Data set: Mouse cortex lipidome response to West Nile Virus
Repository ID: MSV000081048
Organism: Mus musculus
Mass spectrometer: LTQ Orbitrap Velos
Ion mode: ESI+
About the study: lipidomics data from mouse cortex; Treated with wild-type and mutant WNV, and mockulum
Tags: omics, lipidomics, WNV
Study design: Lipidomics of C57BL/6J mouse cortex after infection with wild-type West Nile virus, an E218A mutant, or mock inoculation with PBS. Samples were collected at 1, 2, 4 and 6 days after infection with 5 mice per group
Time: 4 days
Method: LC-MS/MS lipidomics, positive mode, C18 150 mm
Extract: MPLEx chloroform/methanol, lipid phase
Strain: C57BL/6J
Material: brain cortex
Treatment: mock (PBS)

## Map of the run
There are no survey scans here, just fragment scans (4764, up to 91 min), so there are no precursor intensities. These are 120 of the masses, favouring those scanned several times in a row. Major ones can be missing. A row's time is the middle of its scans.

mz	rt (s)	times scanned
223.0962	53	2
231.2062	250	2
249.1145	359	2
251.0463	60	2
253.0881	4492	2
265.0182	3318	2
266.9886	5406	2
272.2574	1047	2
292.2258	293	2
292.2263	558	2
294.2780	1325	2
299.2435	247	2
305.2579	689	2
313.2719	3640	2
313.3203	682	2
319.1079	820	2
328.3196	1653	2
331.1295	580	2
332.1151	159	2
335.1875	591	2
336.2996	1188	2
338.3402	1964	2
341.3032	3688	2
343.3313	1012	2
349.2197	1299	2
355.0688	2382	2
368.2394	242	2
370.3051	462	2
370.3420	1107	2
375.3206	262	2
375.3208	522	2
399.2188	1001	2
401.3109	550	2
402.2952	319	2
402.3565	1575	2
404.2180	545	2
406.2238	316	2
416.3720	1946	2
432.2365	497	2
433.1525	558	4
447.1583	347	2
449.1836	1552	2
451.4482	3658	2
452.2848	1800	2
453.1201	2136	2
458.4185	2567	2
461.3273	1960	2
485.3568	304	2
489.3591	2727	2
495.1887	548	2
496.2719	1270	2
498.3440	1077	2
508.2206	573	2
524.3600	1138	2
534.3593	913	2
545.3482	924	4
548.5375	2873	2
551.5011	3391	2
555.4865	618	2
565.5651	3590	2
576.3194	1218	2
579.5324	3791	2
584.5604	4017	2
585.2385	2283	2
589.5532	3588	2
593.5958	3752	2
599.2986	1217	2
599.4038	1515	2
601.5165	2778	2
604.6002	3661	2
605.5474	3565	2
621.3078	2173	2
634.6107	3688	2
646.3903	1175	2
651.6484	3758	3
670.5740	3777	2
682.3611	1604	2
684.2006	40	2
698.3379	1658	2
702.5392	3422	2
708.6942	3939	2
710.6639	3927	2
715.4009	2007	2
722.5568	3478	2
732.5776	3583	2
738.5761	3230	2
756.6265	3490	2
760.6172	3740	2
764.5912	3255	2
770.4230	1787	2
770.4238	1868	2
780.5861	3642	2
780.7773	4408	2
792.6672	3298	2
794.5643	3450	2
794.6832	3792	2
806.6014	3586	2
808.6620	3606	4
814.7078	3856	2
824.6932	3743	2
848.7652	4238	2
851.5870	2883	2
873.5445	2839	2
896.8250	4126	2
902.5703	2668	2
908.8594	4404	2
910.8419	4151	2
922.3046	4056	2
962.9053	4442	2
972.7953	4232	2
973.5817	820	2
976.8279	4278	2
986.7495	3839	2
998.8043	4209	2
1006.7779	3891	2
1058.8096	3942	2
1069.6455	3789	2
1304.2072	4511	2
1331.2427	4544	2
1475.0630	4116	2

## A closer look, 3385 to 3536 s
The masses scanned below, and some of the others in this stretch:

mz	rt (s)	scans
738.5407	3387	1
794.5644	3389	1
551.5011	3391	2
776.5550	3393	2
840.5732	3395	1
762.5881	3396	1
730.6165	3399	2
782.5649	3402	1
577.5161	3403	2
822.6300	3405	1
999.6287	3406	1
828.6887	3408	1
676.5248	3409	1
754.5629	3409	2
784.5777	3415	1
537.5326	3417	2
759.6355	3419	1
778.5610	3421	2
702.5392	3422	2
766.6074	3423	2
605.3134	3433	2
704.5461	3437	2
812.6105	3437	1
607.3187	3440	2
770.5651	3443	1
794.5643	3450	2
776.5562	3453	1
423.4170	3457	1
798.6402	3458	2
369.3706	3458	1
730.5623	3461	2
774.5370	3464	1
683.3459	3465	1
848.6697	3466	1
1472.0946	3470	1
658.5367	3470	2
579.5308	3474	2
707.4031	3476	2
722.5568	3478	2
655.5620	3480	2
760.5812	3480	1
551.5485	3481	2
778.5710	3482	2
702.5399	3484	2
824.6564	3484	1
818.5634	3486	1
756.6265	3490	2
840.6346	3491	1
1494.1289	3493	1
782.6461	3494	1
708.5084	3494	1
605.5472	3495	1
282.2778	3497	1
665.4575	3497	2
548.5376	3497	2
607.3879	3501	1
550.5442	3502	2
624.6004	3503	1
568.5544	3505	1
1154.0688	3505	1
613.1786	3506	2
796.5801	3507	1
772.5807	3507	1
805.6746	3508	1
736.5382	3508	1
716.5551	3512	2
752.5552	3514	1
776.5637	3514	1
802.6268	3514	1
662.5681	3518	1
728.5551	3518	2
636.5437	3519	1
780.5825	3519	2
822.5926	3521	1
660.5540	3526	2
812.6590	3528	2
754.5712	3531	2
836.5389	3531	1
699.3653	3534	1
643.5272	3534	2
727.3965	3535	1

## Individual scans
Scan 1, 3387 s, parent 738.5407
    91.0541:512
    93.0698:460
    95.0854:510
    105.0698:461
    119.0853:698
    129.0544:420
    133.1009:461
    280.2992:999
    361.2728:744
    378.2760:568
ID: The ion is C42H77NO7P+. Estimated probability 1.00.
Fragment ions: m/z 91.0541 C7H7+; m/z 93.0698 C7H9+; m/z 95.0854 C7H11+; m/z 105.0698 C8H9+; m/z 119.0853 C9H11+; m/z 129.0544 C6H9O3+; m/z 133.1009 C10H13+; m/z 280.2992 C19H38N+; m/z 361.2728 C23H37O3+; m/z 378.2760 C19H41NO4P+

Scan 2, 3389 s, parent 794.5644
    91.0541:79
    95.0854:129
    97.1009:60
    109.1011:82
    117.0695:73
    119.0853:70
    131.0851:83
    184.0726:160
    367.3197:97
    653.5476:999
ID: The ion is C45H81NO8P+.

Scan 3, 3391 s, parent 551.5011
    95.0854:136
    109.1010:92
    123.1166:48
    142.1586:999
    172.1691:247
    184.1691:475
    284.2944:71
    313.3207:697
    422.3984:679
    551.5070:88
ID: Best ion formula, uncertain: C35H67O4+. A better scan would help confirm this. Some main peaks are unassigned, so the spectrum may be mixed.

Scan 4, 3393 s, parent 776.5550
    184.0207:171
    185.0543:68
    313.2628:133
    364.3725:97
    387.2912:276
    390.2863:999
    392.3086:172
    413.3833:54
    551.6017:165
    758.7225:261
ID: Best ion formula, uncertain: C45H79NO7P+.

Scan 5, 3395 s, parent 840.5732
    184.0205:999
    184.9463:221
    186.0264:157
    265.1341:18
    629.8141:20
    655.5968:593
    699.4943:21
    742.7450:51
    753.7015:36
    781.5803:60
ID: Best ion formula, uncertain: C46H83NO10P+. A better scan would help confirm this.

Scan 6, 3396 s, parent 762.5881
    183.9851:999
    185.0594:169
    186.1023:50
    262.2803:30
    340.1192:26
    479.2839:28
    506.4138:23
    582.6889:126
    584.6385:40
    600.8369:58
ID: Best ion formula, uncertain: C42H83NO8P+. What was isolated is the M+2 isotope of that ion.

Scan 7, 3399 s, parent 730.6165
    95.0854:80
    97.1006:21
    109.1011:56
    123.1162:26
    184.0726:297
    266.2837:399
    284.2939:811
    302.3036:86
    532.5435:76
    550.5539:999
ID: Probably HexCer 36:0;O2, C42H83NO8, as [M+H]+. Estimated probability 0.78.
Fragment ions: m/z 95.0854 C7H11+; m/z 109.1011 C8H13+; m/z 266.2837 C18H36N+; m/z 284.2939 C18H38NO+; m/z 302.3036 C18H40NO2+; m/z 532.5435 C36H70NO+; m/z 550.5539 C36H72NO2+

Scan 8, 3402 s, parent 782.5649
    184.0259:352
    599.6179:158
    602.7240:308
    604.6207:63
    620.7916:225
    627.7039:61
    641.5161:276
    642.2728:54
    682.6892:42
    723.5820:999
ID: Best ion formula, uncertain: C44H81NO8P+. A better scan would help confirm this.

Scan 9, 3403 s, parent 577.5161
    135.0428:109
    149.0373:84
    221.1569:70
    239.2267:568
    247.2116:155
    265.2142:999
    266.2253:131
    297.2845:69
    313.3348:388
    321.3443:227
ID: Best ion formula, uncertain: C37H69O4+.

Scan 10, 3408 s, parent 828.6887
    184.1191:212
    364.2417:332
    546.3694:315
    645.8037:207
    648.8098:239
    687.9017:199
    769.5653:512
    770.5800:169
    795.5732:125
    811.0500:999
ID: Best ion formula, uncertain: C48H94NO9+. A better scan would help confirm this.

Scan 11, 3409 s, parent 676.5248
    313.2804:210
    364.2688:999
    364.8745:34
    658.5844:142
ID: Best ion formula, uncertain: C37H75NO7P+. A better scan would help confirm this.

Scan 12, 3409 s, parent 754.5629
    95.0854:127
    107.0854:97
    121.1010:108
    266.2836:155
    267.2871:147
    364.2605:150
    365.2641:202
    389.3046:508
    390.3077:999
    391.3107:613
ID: Low-mass fragments fit 121.1010 C9H13+, 107.0854 C8H11+, 95.0854 C7H11+.

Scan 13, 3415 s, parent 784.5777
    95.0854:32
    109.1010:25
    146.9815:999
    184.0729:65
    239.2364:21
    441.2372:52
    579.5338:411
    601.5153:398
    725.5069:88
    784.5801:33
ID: Best ion formula, uncertain: C42H84NNaO8P+. Estimated probability 0.63.
Fragment ions: m/z 146.9815 C2H5NaO4P+; m/z 441.2372 C21H39NaO6P+; m/z 725.5069 C39H75NaO8P+ (C3H9N lost); m/z 784.5801 C42H84NNaO8P+ precursor

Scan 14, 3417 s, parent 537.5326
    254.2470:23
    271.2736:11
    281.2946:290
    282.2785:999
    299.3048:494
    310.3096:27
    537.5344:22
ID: Likely N-[2-(hexadecanoylamino)ethyl]hexadecanamide, CCCCCCCCCCCCCCCC(=O)NCCNC(=O)CCCCCCCCCCCCCCC or a close isomer (C34H68N2O2, [M+H]+). Estimated probability 0.73.
Fragment ions: m/z 281.2946 C18H37N2+; m/z 282.2785 C18H36NO+; m/z 299.3048 C18H39N2O+; m/z 537.5344 C34H69N2O2+ precursor

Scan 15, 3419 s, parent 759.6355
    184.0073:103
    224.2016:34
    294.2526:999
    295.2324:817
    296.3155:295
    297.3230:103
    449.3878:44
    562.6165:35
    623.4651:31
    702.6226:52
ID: Best ion formula, uncertain: C43H88N2O6P+. A better scan would help confirm this.

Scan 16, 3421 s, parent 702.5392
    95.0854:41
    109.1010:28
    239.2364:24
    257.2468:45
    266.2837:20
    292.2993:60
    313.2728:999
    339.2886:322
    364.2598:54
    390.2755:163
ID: The ion is C39H77NO7P+. Estimated probability 0.99. Likely class: Glycerophospholipids.
Fragment ions: m/z 95.0854 C7H11+; m/z 257.2468 C16H33O2+; m/z 292.2993 C20H38N+; m/z 313.2728 C19H37O3+; m/z 339.2886 C21H39O3+; m/z 364.2598 C18H39NO4P+; m/z 390.2755 C20H41NO4P+

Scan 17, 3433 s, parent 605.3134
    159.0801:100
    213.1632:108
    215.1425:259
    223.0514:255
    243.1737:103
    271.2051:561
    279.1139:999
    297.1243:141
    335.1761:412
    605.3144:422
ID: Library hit: Bis (2,4-di-tert-butylphenyl) pentaerythritol diphosphite; C33H50O6P2; [M+H]+; CC(C)(C)c1ccc(OP2OCC3(CO2)COP(Oc2ccc(C(C)(C)C)cc2C(C)(C)C)OC3)c(C(C)(C)C)c1.
Fragment ions: m/z 159.0801 C11H11O+; m/z 213.1632 C16H21+; m/z 215.1425 C15H19O+; m/z 223.0514 C11H12O3P+; m/z 243.1737 C17H23O+; m/z 271.2051 C19H27O+; m/z 279.1139 C15H20O3P+; m/z 335.1761 C19H28O3P+; m/z 605.3144 C33H51O6P2+ precursor

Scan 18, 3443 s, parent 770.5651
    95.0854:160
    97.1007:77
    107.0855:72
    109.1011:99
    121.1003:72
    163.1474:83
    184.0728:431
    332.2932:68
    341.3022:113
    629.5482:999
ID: The ion is C43H81NO8P+. Estimated probability 1.00.
Fragment ions: m/z 95.0854 C7H11+; m/z 97.1007 C7H13+; m/z 107.0855 C8H11+; m/z 109.1011 C8H13+; m/z 121.1003 C9H13+; m/z 163.1474 C12H19+; m/z 184.0728 C5H15NO4P+; m/z 332.2932 C22H38NO+; m/z 629.5482 C41H73O4+

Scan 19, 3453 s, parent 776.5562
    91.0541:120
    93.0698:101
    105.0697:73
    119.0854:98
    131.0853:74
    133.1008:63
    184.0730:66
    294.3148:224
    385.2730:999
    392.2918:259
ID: The ion is C45H79NO7P+. Estimated probability 1.00.
Fragment ions: m/z 91.0541 C7H7+; m/z 93.0698 C7H9+; m/z 105.0697 C8H9+; m/z 119.0854 C9H11+; m/z 131.0853 C10H11+; m/z 133.1008 C10H13+; m/z 184.0730 C5H15NO4P+; m/z 294.3148 C20H40N+; m/z 385.2730 C25H37O3+; m/z 392.2918 C20H43NO4P+

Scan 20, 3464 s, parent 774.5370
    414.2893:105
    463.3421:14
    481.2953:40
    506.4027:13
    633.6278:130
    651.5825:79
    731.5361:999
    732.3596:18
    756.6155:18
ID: Tentatively the lipid PE O-38:5 (C43H78NO7P, [M+Na]+). A better scan would help confirm this. Estimated probability 0.67.
Fragment ions: m/z 731.5361 C42H77NaO6P+ (HNCO lost)

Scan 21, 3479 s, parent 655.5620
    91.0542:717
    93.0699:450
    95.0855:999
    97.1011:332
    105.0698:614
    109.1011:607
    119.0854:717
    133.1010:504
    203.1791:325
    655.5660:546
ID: Ion C43H75O4+, likely [M+H-H2O]+ of C43H76O5; structure open. Estimated probability 0.97.
Fragment ions: m/z 91.0542 C7H7+; m/z 93.0699 C7H9+; m/z 95.0855 C7H11+; m/z 97.1011 C7H13+; m/z 105.0698 C8H9+; m/z 109.1011 C8H13+; m/z 119.0854 C9H11+; m/z 133.1010 C10H13+; m/z 203.1791 C15H23+; m/z 655.5660 C43H75O4+ precursor

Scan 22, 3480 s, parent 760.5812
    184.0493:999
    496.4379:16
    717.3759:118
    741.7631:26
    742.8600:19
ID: The ion is C42H83NO8P+. Estimated probability 0.93.

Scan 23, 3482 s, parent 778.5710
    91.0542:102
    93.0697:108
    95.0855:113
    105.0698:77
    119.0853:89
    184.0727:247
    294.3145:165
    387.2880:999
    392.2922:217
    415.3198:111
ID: The ion is C45H81NO7P+. Estimated probability 1.00. Likely class: Glycerophospholipids.
Fragment ions: m/z 91.0542 C7H7+; m/z 93.0697 C7H9+; m/z 95.0855 C7H11+; m/z 105.0698 C8H9+; m/z 119.0853 C9H11+; m/z 184.0727 C5H15NO4P+; m/z 294.3145 C20H40N+; m/z 387.2880 C25H39O3+; m/z 415.3198 C27H43O3+

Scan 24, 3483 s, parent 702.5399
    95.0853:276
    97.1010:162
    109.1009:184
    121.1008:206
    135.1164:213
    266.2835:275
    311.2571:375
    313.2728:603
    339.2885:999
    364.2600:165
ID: Ion C39H77NO7P+, likely [M+H]+ of C39H76NO7P; structure open. Estimated probability 0.95. Likely class: Glycerophospholipids.
Fragment ions: m/z 95.0853 C7H11+; m/z 97.1010 C7H13+; m/z 109.1009 C8H13+; m/z 121.1008 C9H13+; m/z 135.1164 C10H15+; m/z 266.2835 C18H36N+; m/z 311.2571 C19H35O3+; m/z 313.2728 C19H37O3+; m/z 339.2885 C21H39O3+; m/z 364.2600 C18H39NO4P+

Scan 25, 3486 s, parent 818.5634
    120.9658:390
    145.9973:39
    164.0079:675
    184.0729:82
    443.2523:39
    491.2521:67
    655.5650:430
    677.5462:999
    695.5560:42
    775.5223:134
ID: The ion is C45H82NNaO8P+. Estimated probability 0.97. Likely class: Glycerophospholipids.
Fragment ions: m/z 164.0079 C2H8NNaO4P+; m/z 491.2521 C25H41NaO6P+; m/z 677.5462 C43H74NaO4+; m/z 775.5223 C43H77NaO8P+ (C2H5N lost)

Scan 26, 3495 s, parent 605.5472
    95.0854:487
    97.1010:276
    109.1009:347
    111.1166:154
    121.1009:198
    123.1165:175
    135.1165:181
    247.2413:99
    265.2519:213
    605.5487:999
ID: Ion C39H73O4+, likely [M+H-H2O]+ of C39H74O5; structure open. Estimated probability 0.95.
Fragment ions: m/z 95.0854 C7H11+; m/z 97.1010 C7H13+; m/z 109.1009 C8H13+; m/z 111.1166 C8H15+; m/z 121.1009 C9H13+; m/z 123.1165 C9H15+; m/z 135.1165 C10H15+; m/z 247.2413 C18H31+; m/z 265.2519 C18H33O+; m/z 605.5487 C39H73O4+ precursor

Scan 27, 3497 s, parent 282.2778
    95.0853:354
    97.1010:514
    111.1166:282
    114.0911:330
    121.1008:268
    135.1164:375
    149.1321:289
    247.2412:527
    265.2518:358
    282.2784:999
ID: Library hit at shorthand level: FA 18:1 amide | C18H35NO | [M+H]+.
Fragment ions: m/z 95.0853 C7H11+; m/z 97.1010 C7H13+; m/z 111.1166 C8H15+; m/z 114.0911 C6H12NO+; m/z 121.1008 C9H13+; m/z 135.1164 C10H15+; m/z 149.1321 C11H17+; m/z 247.2412 C18H31+ (H2O + NH3 lost); m/z 265.2518 C18H33O+ (NH3 lost); m/z 282.2784 C18H36NO+ precursor

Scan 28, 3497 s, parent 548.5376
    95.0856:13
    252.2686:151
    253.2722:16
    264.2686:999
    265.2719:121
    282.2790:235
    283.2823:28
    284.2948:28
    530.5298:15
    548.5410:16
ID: Level 3: Cer 18:1;O2/18:0 | C36H71NO3 | [M+H-H2O]+.
Fragment ions: m/z 252.2686 C17H34N+; m/z 264.2686 C18H34N+; m/z 282.2790 C18H36NO+; m/z 548.5410 C36H70NO2+ precursor

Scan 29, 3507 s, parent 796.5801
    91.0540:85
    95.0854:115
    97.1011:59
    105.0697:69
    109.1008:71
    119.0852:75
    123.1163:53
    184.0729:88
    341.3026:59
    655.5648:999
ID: The ion is C45H83NO8P+. Estimated probability 0.99.
Fragment ions: m/z 91.0540 C7H7+; m/z 95.0854 C7H11+; m/z 97.1011 C7H13+; m/z 105.0697 C8H9+; m/z 109.1008 C8H13+; m/z 119.0852 C9H11+; m/z 123.1163 C9H15+; m/z 184.0729 C5H15NO4P+; m/z 341.3026 C21H41O3+; m/z 655.5648 C43H75O4+

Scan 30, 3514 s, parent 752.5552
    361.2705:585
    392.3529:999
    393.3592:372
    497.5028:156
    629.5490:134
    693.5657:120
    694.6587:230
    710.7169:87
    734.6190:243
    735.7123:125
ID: Best ion formula, uncertain: C43H79NO7P+. Estimated probability 0.78. Likely class: Glycerophospholipids.
Fragment ions: m/z 392.3529 C25H46NO2+; m/z 629.5490 C41H73O4+

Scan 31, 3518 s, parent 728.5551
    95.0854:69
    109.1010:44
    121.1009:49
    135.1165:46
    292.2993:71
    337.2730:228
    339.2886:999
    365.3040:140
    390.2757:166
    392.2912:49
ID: Ion C41H79NO7P+, likely [M+H]+ of C41H78NO7P; structure open. Estimated probability 1.00.
Fragment ions: m/z 95.0854 C7H11+; m/z 109.1010 C8H13+; m/z 121.1009 C9H13+; m/z 135.1165 C10H15+; m/z 292.2993 C20H38N+; m/z 337.2730 C21H37O3+; m/z 339.2886 C21H39O3+; m/z 365.3040 C23H41O3+; m/z 390.2757 C20H41NO4P+; m/z 392.2912 C20H43NO4P+

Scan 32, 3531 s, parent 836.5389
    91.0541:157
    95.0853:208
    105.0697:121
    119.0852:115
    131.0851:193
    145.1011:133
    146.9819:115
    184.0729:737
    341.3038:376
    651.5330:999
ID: Lipid PS 40:6 (C46H78NO10P, [M+H]+); chains and positions are not fixed. Estimated probability 0.97.
Fragment ions: m/z 91.0541 C7H7+; m/z 95.0853 C7H11+; m/z 105.0697 C8H9+; m/z 119.0852 C9H11+; m/z 131.0851 C10H11+; m/z 145.1011 C11H13+; m/z 184.0729 C5H15NO4P+; m/z 341.3038 C21H41O3+

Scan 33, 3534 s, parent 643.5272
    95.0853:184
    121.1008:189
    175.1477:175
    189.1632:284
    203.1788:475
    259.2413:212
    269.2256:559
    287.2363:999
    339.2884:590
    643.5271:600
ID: Ion C41H71O5+, likely [M+H]+ of C41H70O5; structure open. Estimated probability 0.99.
Fragment ions: m/z 95.0853 C7H11+; m/z 121.1008 C9H13+; m/z 175.1477 C13H19+; m/z 189.1632 C14H21+; m/z 203.1788 C15H23+; m/z 259.2413 C19H31+; m/z 269.2256 C20H29+; m/z 287.2363 C20H31O+; m/z 339.2884 C21H39O3+; m/z 643.5271 C41H71O5+ precursor

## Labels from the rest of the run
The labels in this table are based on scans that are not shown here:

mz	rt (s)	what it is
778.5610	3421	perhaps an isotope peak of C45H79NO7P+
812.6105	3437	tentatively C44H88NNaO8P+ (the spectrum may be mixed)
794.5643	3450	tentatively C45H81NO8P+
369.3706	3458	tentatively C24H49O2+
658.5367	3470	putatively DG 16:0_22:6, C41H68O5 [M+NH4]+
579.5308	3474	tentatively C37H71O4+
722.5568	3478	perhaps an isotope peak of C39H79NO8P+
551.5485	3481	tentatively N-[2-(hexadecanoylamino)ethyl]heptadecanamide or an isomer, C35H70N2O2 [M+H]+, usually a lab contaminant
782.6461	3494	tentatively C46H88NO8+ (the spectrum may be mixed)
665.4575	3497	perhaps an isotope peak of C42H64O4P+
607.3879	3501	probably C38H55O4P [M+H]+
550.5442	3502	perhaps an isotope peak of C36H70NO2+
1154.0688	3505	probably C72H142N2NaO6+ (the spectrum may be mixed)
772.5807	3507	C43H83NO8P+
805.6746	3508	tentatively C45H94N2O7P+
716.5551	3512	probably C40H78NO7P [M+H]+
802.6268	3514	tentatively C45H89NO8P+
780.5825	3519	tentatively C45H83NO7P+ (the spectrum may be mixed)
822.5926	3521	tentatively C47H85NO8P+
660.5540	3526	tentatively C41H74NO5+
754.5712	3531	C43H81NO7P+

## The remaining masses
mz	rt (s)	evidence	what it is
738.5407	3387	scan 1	C42H77NO7P+
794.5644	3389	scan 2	probably C45H81NO8P+
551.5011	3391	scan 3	tentatively C35H67O4+ (the spectrum may be mixed)
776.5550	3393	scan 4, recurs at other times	tentatively C45H79NO7P+ (perhaps background, or a peak's tail)
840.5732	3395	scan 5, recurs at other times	tentatively C46H83NO10P+ (perhaps background, or a peak's tail)
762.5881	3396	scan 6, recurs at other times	perhaps an isotope peak of C42H83NO8P+ (perhaps background, or a peak's tail)
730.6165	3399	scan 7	likely HexCer 36:0;O2, C42H83NO8 [M+H]+
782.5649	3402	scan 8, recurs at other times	tentatively C44H81NO8P+ (perhaps background, or a peak's tail)
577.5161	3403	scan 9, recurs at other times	tentatively C37H69O4+ (perhaps background, or a peak's tail)
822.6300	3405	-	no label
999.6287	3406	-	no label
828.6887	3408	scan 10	tentatively C48H94NO9+
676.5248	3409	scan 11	tentatively C37H75NO7P+
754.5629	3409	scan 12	no label
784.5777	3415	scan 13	tentatively C42H84NNaO8P+
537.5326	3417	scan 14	likely N-[2-(hexadecanoylamino)ethyl]hexadecanamide or an isomer, C34H68N2O2 [M+H]+, usually a lab contaminant
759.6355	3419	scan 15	tentatively C43H88N2O6P+
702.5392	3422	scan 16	C39H77NO7P+
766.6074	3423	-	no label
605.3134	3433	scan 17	putatively Bis (2,4-di-tert-butylphenyl) pentaerythritol diphosphite, C33H50O6P2 [M+H]+, usually a lab contaminant
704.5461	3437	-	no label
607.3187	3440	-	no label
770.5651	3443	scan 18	C43H81NO8P+
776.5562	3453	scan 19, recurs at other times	C45H79NO7P+ (perhaps background, or a peak's tail)
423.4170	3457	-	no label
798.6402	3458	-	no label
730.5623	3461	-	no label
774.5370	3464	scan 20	tentatively PE O-38:5, C43H78NO7P [M+Na]+
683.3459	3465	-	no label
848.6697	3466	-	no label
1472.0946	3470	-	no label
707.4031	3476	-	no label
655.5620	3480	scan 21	probably C43H76O5 [M+H-H2O]+
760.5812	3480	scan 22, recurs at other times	C42H83NO8P+ (perhaps background, or a peak's tail)
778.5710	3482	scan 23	C45H81NO7P+
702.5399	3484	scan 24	probably C39H76NO7P [M+H]+
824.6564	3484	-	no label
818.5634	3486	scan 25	C45H82NNaO8P+
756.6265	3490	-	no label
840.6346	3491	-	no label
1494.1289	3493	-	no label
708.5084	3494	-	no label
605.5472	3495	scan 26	probably C39H74O5 [M+H-H2O]+
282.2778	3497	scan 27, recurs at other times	putatively FA 18:1 amide, C18H35NO [M+H]+, usually a lab contaminant (perhaps background, or a peak's tail)
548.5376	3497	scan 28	Cer 18:1;O2/18:0, C36H71NO3 [M+H-H2O]+
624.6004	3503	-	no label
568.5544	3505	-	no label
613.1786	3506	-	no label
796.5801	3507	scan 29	C45H83NO8P+
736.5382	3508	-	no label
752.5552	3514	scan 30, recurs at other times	tentatively C43H79NO7P+ (perhaps background, or a peak's tail)
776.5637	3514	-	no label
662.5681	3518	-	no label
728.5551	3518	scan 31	probably C41H78NO7P [M+H]+
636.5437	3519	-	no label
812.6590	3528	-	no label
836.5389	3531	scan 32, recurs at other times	PS 40:6, C46H78NO10P [M+H]+ (perhaps background, or a peak's tail)
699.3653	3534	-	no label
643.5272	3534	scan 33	probably C41H70O5 [M+H]+
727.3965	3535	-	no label